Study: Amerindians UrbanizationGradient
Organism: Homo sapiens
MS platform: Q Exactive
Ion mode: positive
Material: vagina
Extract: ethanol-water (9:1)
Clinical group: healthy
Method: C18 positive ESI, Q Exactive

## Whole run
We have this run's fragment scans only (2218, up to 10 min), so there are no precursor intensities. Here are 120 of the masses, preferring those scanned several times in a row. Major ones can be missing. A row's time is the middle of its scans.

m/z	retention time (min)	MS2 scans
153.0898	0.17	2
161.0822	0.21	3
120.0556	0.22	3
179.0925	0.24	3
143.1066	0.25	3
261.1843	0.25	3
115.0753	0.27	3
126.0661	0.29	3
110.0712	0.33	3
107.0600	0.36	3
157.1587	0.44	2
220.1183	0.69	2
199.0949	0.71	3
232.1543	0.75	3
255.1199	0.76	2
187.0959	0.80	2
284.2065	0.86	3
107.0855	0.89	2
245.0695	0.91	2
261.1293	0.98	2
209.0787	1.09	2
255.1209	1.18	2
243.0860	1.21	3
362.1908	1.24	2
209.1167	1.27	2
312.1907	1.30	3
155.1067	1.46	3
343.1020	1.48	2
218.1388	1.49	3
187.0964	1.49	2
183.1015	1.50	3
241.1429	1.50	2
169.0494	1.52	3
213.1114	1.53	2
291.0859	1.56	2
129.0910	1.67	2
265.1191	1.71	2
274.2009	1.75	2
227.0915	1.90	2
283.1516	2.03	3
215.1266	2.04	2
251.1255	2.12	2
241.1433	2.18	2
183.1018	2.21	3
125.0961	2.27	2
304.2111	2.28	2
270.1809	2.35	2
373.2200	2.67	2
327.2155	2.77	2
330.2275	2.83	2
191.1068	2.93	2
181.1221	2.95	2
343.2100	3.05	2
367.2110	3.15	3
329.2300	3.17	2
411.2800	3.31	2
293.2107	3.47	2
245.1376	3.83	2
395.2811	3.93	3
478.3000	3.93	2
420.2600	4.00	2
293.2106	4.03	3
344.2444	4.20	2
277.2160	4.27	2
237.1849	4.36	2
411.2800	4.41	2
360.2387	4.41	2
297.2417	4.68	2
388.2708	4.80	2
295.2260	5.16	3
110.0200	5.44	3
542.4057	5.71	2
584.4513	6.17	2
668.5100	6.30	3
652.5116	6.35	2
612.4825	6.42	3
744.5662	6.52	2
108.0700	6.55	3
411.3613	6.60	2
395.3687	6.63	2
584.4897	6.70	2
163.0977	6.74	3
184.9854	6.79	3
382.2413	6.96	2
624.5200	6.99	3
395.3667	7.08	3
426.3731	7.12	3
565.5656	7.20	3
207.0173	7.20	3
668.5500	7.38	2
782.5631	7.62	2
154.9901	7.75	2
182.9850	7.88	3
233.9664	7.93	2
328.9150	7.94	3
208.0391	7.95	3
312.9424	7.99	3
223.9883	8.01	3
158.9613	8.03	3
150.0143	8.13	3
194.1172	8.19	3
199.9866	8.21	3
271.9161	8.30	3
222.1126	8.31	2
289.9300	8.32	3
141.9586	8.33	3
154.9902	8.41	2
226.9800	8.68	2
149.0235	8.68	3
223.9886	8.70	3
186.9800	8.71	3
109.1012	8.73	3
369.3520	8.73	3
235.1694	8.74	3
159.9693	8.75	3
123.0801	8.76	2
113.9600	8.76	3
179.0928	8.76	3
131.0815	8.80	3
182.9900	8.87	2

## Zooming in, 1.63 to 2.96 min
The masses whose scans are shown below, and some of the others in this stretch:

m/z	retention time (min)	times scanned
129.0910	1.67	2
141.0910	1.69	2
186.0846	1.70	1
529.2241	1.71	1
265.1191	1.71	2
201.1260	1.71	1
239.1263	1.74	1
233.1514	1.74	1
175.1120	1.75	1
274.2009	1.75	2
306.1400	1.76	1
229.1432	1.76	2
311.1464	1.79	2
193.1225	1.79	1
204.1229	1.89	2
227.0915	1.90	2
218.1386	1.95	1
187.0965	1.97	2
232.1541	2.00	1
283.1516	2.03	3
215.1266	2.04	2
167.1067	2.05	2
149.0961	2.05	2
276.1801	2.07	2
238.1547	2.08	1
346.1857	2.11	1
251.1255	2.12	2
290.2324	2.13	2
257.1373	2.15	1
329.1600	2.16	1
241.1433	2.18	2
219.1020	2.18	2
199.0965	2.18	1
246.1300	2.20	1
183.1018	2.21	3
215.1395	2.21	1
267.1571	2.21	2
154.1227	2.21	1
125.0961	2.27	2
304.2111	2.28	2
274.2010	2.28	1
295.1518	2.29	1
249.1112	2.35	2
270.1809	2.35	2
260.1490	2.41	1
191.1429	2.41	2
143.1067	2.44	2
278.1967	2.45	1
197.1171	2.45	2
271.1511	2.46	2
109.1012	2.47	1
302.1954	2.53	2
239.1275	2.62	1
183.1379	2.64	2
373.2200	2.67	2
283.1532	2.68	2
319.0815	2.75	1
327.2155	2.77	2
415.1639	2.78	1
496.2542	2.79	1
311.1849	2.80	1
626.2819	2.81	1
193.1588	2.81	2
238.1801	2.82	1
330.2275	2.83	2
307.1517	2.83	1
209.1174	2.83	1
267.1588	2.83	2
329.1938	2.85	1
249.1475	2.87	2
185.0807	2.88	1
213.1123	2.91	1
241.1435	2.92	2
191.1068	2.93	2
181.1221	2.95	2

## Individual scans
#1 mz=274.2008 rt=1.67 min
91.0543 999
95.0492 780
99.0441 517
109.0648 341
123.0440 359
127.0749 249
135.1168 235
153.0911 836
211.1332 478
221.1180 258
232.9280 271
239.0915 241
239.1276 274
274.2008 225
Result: Ion formula C14H28NO4+; adduct and structure open. A better scan would help confirm this.
Peak formulas, by exact mass:
- 91.0543 = C7H7+
- 95.0492 = C6H7O+
- 99.0441 = C5H7O2+
- 109.0648 = C7H9O+
- 123.0440 = C7H7O2+
- 127.0749 = C7H11O2+
- 135.1168 = C10H15+
- 211.1332 = C12H19O3+
- 274.2008 = C14H28NO4+ precursor

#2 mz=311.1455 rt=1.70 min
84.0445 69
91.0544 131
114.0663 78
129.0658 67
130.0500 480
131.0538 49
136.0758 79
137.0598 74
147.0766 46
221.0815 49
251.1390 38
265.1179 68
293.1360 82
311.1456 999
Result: Tentative composition C12H19N6O4+. The call may need more than this one scan.
Peak formulas, by exact mass:
- 84.0445 = C4H6NO+
- 91.0544 = C7H7+
- 114.0663 = C4H8N3O+
- 129.0658 = C5H9N2O2+
- 130.0500 = C5H8NO3+
- 136.0758 = C8H10NO+
- 137.0598 = C8H9O2+
- 147.0766 = C5H11N2O3+
- 265.1179 = C11H15N5O3+•
- 293.1360 = C12H17N6O3+ loss of H2O
- 311.1456 = C12H19N6O4+ precursor

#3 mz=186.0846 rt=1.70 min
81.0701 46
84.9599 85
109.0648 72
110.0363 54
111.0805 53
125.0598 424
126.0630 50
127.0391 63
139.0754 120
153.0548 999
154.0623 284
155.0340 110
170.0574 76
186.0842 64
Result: C9H13O4+; most likely C9H12O4 as [M+H]+. No structure assigned. The selected precursor is its M+1 isotope peak.

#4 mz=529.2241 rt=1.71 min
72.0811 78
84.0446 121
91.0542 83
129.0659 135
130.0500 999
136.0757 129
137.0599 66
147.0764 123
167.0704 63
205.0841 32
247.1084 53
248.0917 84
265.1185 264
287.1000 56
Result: Low-mass fragments fit 147.0764 C5H11N2O3+, 136.0757 C8H10NO+, 130.0500 C5H8NO3+, 129.0659 C5H9N2O2+, 91.0542 C7H7+, 84.0446 C4H6NO+, 72.0811 C4H10N+.

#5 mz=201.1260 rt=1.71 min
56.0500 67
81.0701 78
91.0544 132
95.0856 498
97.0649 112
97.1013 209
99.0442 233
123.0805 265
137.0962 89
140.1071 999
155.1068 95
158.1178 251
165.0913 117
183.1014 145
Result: Low-mass fragments fit 137.0962 C9H13O+, 97.1013 C7H13+, 97.0649 C6H9O+, 95.0856 C7H11+, 91.0544 C7H7+, 81.0701 C6H9+.

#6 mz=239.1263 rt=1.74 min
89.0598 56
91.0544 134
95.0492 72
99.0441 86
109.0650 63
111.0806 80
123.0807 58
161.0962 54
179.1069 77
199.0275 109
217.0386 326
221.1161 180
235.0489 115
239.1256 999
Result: Precursor loses H2O to 221.1161. Low-mass fragments fit 111.0806 C7H11O+, 109.0650 C7H9O+, 99.0441 C5H7O2+, 95.0492 C6H7O+, 91.0544 C7H7+, 89.0598 C4H9O2+. Commonly read as 91.0544 (benzyl or tropylium), 89.0598 (polyethylene glycol unit), though other structures fit.

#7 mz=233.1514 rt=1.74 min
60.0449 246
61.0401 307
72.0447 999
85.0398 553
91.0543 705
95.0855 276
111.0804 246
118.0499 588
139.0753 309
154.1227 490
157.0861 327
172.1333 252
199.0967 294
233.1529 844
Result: Tentative composition C13H22NaO2+. Another ion of the same compound would help confirm this.

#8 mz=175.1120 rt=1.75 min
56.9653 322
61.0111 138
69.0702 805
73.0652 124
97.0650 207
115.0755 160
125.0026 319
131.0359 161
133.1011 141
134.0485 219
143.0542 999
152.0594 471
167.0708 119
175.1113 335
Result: Tentative composition C12H15O+. May be an in-source fragment. Much of the strong signal is not assigned to this ion.

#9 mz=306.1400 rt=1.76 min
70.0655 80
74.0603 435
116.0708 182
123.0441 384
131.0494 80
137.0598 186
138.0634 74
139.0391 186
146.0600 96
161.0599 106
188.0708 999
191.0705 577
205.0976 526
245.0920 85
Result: Low-mass fragments fit 74.0603 C3H8NO+, 70.0655 C4H8N+.

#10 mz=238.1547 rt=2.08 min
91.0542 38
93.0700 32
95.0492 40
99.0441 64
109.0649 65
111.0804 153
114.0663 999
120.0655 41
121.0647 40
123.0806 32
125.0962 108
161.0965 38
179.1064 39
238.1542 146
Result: Tentative composition C12H20N3O2+.
Peak formulas, by exact mass:
- 95.0492 = C6H7O+
- 99.0441 = C5H7O2+
- 109.0649 = C7H9O+
- 111.0804 = C7H11O+
- 114.0663 = C4H8N3O+
- 238.1542 = C12H20N3O2+ precursor

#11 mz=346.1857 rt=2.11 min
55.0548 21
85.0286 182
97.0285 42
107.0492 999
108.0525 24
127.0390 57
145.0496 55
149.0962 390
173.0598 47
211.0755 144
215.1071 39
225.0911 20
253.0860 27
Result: Tentatively Rhododendrin, CC(CCc1ccc(O)cc1)OC1OC(CO)C(O)C(O)C1O or a related isomer (C16H24O7, [M+NH4]+). Likely class: Fatty Acyls.
Peak formulas, by exact mass:
- 85.0286 = C4H5O2+
- 97.0285 = C5H5O2+
- 107.0492 = C7H7O+
- 127.0390 = C6H7O3+
- 145.0496 = C6H9O4+
- 149.0962 = C10H13O+
- 173.0598 = C11H9O2+

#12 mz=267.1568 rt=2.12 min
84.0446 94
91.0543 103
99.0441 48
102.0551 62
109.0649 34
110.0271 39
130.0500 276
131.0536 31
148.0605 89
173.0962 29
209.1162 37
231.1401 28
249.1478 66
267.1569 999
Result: Tentative composition C13H24NaO4+. The call may need more than this one scan.

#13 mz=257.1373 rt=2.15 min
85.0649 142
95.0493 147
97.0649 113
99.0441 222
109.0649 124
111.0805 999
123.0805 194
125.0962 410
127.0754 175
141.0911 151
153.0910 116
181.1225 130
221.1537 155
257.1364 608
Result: Precursor loses C6H10O4 to 111.0805. Tentative formulas, best first: C13H21O5+, score 0.81. If C13H21O5+: fragments: 181.1225 C11H17O2+, 153.0910 C9H13O2+, 141.0911 C8H13O2+, 127.0754 C7H11O2+, 111.0805 C7H11O+, 109.0649 C7H9O+, 99.0441 C5H7O2+, 97.0649 C6H9O+, 95.0493 C6H7O+, 85.0649 C5H9O+.

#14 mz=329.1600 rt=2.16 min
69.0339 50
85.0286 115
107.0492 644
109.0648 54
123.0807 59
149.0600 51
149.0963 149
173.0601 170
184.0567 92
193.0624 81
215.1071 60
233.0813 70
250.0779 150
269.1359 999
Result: Elutes with scan 11, and the two masses fit one molecule, C16H24O7, as [M+NH4]+ there and [M+H]+ here. That would make the ion C16H25O7+.

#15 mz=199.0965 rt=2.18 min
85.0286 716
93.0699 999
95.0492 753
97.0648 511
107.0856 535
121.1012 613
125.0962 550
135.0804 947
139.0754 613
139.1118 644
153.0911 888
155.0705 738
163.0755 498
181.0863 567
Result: C10H15O4+; most likely C10H14O4 as [M+H]+. No structure assigned.
Peak formulas, by exact mass:
- 85.0286 = C4H5O2+
- 93.0699 = C7H9+
- 95.0492 = C6H7O+
- 97.0648 = C6H9O+
- 107.0856 = C8H11+ loss of C2H4O4
- 135.0804 = C9H11O+ loss of CH2O2 + H2O
- 139.0754 = C8H11O2+ loss of C2H4O2
- 153.0911 = C9H13O2+ loss of CH2O2
- 155.0705 = C8H11O3+ loss of C2H4O
- 163.0755 = C10H11O2+ loss of 2 H2O
- 181.0863 = C10H13O3+ loss of H2O

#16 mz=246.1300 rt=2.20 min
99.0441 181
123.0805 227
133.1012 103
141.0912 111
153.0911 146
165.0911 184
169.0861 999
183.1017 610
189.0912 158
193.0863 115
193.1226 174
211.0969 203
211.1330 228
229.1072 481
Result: Unknown.

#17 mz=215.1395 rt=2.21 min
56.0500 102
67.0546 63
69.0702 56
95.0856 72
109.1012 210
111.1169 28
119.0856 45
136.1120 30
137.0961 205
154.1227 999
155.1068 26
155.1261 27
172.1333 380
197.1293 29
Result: [M+H]+ of C10H18N2O3, probably Dethiobiotin, CC1NC(=O)NC1CCCCCC(=O)O.
Peak formulas, by exact mass:
- 56.0500 = C3H6N+
- 67.0546 = C5H7+
- 69.0702 = C5H9+
- 95.0856 = C7H11+
- 109.1012 = C8H13+
- 119.0856 = C9H11+
- 137.0961 = C9H13O+ loss of CH6N2O2
- 154.1227 = C9H16NO+ loss of CH3NO2
- 172.1333 = C9H18NO2+ loss of HNCO
Possible structures for C10H18N2O3 [M+H]+ (probability):
- Dethiobiotin, CC1NC(=O)NC1CCCCCC(=O)O: 78%
- something else: 22%

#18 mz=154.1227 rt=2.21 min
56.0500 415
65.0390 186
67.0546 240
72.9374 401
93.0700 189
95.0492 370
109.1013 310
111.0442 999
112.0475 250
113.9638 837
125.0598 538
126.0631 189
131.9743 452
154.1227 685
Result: Ion formula C9H16NO+; adduct and structure open. Much of the strong signal is not assigned to this ion.

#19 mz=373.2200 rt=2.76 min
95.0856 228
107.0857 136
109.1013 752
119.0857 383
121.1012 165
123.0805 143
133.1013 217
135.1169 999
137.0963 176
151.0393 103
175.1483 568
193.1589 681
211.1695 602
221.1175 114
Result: C19H33O7+; most likely C19H32O7 as [M+H]+. No structure assigned. Likely class: Fatty Acyls.
Peak formulas, by exact mass:
- 95.0856 = C7H11+
- 107.0857 = C8H11+
- 109.1013 = C8H13+
- 119.0857 = C9H11+
- 135.1169 = C10H15+
- 137.0963 = C9H13O+
- 151.0393 = C8H7O3+
- 175.1483 = C13H19+
- 193.1589 = C13H21O+
- 211.1695 = C13H23O2+
Possible structures for C19H32O7 [M+H]+ (probability):
- CC1=CC(=O)CC(C)(C)C1CCC(C)OC1OC(CO)C(O)C(O)C1O: 12%
- something else: 88%

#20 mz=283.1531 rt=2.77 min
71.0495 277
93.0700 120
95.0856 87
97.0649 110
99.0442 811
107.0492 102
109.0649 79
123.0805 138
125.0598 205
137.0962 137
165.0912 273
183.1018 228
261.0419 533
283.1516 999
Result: Precursor loses C6H10O4 to 137.0962. Low-mass fragments fit 137.0962 C9H13O+, 125.0598 C7H9O2+, 109.0649 C7H9O+, 107.0492 C7H7O+, 99.0442 C5H7O2+, 97.0649 C6H9O+, 95.0856 C7H11+, 93.0700 C7H9+, 71.0495 C4H7O+.

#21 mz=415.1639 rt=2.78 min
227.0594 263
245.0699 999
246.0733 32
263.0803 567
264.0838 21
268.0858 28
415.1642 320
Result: Tentative formulas, best first: C16H33O8P2+, score 0.15; C17H27N4O6S+, score 0.12.

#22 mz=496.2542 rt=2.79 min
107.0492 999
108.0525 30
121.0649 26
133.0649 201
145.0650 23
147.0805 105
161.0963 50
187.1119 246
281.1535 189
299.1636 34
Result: Tentatively OCC1OC(OC(CCc2ccc(O)cc2)CC(O)CCc2ccc(O)cc2)C(O)C(O)C1O or a related isomer (C25H34O9, [M+NH4]+).
Peak formulas, by exact mass:
- 107.0492 = C7H7O+
- 133.0649 = C9H9O+
- 147.0805 = C10H11O+
- 161.0963 = C11H13O+
- 187.1119 = C13H15O+

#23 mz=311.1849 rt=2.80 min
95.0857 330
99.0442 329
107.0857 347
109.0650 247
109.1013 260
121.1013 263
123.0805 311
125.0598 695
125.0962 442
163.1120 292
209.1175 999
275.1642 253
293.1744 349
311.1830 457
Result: Tentative composition C17H27O5+. A better scan would help confirm this.
Peak formulas, by exact mass:
- 95.0857 = C7H11+
- 99.0442 = C5H7O2+
- 107.0857 = C8H11+
- 109.0650 = C7H9O+
- 109.1013 = C8H13+
- 125.0598 = C7H9O2+
- 163.1120 = C11H15O+
- 209.1175 = C12H17O3+
- 275.1642 = C17H23O3+ loss of 2 H2O
- 293.1744 = C17H25O4+ loss of H2O
- 311.1830 = C17H27O5+ precursor

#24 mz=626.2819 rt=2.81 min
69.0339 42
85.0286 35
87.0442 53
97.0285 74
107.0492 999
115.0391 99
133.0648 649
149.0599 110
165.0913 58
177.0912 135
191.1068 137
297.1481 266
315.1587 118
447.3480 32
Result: C30H44NO13+; most likely C30H40O13 as [M+NH4]+. No structure assigned.
Peak formulas, by exact mass:
- 69.0339 = C4H5O+
- 87.0442 = C4H7O2+
- 97.0285 = C5H5O2+
- 107.0492 = C7H7O+
- 115.0391 = C5H7O3+
- 133.0648 = C9H9O+
- 149.0599 = C9H9O2+
- 165.0913 = C10H13O2+
- 177.0912 = C11H13O2+
- 191.1068 = C12H15O2+
- 297.1481 = C19H21O3+
- 315.1587 = C19H23O4+
Possible structures for C30H40O13 [M+NH4]+ (probability):
- O=C(CCc1ccc(O)cc1)CC(CCc1ccc(O)cc1)OC1OC(CO)C(O)C(O)C1OC1OCC(O)(CO)C1O: 5%
- O=C(CCc1ccc(O)cc1)CC(CCc1ccc(O)cc1)OC1OC(COC2OC(CO)C(O)C2O)C(O)C(O)C1O: 4%
- O=C(CCc1ccc(O)cc1)CC(CCc1ccc(O)cc1)OC1OC(COC2OCC(O)(CO)C2O)C(O)C(O)C1O: 4%
- O=C(CCc1ccc(O)cc1)CC(CCc1ccc(O)cc1)OC1OCC(O)C(OC2OC(CO)C(O)C(O)C2O)C1O: 3%
- something else: 84%

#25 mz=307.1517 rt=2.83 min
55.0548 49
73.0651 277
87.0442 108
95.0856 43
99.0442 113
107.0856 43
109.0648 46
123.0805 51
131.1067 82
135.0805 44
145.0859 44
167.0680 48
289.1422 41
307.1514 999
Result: Tentative composition C15H24NaO5+. A better scan would help confirm this.
Peak formulas, by exact mass:
- 55.0548 = C4H7+
- 73.0651 = C4H9O+
- 87.0442 = C4H7O2+
- 95.0856 = C7H11+
- 99.0442 = C5H7O2+
- 107.0856 = C8H11+
- 109.0648 = C7H9O+
- 131.1067 = C7H15O2+
- 135.0805 = C9H11O+
- 145.0859 = C7H13O3+
- 167.0680 = C7H12NaO3+
- 289.1422 = C15H22NaO4+ loss of H2O
- 307.1514 = C15H24NaO5+ precursor

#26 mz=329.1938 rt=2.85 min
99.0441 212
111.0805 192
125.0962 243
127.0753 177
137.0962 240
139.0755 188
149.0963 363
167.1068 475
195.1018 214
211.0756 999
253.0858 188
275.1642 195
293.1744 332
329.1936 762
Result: Low-mass fragments fit 149.0963 C10H13O+, 137.0962 C9H13O+, 127.0753 C7H11O2+, 111.0805 C7H11O+, 99.0441 C5H7O2+.

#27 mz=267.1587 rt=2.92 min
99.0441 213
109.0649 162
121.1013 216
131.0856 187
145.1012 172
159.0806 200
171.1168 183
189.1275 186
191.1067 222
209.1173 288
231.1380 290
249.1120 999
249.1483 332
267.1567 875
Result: Precursor loses H2O to 249.1483, 2 H2O to 231.1380. Low-mass fragments fit 145.1012 C11H13+, 131.0856 C10H11+, 109.0649 C7H9O+, 99.0441 C5H7O2+.

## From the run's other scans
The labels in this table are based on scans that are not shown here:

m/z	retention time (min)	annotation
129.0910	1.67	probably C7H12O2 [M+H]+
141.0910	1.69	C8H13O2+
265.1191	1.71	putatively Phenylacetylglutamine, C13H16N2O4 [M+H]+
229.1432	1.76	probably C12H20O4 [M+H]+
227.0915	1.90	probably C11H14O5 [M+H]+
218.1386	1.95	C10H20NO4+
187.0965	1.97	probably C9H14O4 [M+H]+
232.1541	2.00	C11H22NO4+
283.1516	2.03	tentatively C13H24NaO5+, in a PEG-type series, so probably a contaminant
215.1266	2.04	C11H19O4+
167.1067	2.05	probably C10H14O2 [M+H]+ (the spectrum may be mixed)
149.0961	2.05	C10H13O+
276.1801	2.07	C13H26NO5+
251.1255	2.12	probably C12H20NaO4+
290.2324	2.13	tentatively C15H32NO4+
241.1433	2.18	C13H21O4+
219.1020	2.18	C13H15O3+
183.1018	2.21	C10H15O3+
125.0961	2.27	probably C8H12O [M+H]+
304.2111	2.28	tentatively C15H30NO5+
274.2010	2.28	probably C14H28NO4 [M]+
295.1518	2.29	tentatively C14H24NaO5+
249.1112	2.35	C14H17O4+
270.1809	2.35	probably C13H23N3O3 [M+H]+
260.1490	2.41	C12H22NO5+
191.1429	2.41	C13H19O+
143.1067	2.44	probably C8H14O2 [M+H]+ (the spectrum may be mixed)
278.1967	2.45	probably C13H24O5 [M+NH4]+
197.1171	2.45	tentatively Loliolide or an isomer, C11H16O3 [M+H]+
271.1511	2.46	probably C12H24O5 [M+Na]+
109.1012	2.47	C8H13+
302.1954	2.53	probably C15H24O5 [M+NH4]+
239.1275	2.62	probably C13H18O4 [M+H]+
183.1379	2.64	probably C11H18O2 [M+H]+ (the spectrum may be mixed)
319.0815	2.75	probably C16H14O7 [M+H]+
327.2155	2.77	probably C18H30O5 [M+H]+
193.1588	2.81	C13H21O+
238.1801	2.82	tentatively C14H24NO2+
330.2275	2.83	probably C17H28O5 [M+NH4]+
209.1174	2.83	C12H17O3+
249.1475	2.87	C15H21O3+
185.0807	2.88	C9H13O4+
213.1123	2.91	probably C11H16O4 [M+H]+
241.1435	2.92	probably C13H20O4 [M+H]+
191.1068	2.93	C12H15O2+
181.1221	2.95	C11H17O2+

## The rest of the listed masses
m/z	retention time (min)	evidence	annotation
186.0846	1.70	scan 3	perhaps an isotope peak of C9H13O4+
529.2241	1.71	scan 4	not assigned
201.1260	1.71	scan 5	not assigned
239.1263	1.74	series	probably a PEG-type polymer or detergent, one of a series 44.026 Da apart in neutral mass
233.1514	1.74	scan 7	tentatively C13H22NaO2+
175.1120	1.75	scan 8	tentatively C12H15O+ (the spectrum may be mixed)
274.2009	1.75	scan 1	probably C14H28NO4+
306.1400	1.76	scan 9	not assigned
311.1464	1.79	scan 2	tentatively C12H19N6O4+
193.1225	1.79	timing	probably [M+H-2H2O]+ of the molecule that gives 229.1432 (C12H20O4)
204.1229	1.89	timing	probably [M+NH4]+ of the molecule that gives 187.0965 (C9H14O4)
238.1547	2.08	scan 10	tentatively C12H20N3O2+
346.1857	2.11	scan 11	tentatively Rhododendrin or an isomer, C16H24O7 [M+NH4]+
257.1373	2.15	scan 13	not assigned
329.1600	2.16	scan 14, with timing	probably [M+H]+ of the molecule that gives 346.1857 (tentatively Rhododendrin or an isomer)
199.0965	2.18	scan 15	probably C10H14O4 [M+H]+
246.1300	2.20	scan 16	not assigned
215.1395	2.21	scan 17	likely Dethiobiotin, C10H18N2O3 [M+H]+
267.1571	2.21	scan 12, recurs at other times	tentatively C13H24NaO4+ (perhaps background, or a peak's tail)
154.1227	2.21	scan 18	probably C9H16NO+ (the spectrum may be mixed)
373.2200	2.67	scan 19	probably C19H32O7 [M+H]+
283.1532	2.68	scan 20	not assigned
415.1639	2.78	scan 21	not assigned
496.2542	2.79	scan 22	tentatively OCC1OC(OC(CCc2ccc(O)cc2)CC(O)CCc2ccc(O)cc2)C(O)C(O)C1O or an isomer, C25H34O9 [M+NH4]+
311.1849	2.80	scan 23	tentatively C17H27O5+
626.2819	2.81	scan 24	probably C30H40O13 [M+NH4]+
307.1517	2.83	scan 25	tentatively C15H24NaO5+
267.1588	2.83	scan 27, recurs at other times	not assigned (perhaps background, or a peak's tail)
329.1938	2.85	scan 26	not assigned

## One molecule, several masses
- At 1.76 min, 2 masses probably come from one molecule, C12H20O4: 229.1432 [M+H]+ and 193.1225 [M+H-2H2O]+.
- At 1.97 min, 2 masses probably come from one molecule, C9H14O4: 187.0965 [M+H]+ and 204.1229 [M+NH4]+.
- At 2.11 min, 2 masses probably come from one molecule, tentatively Rhododendrin or an isomer (C16H24O7): 346.1857 [M+NH4]+ and 329.1600 [M+H]+.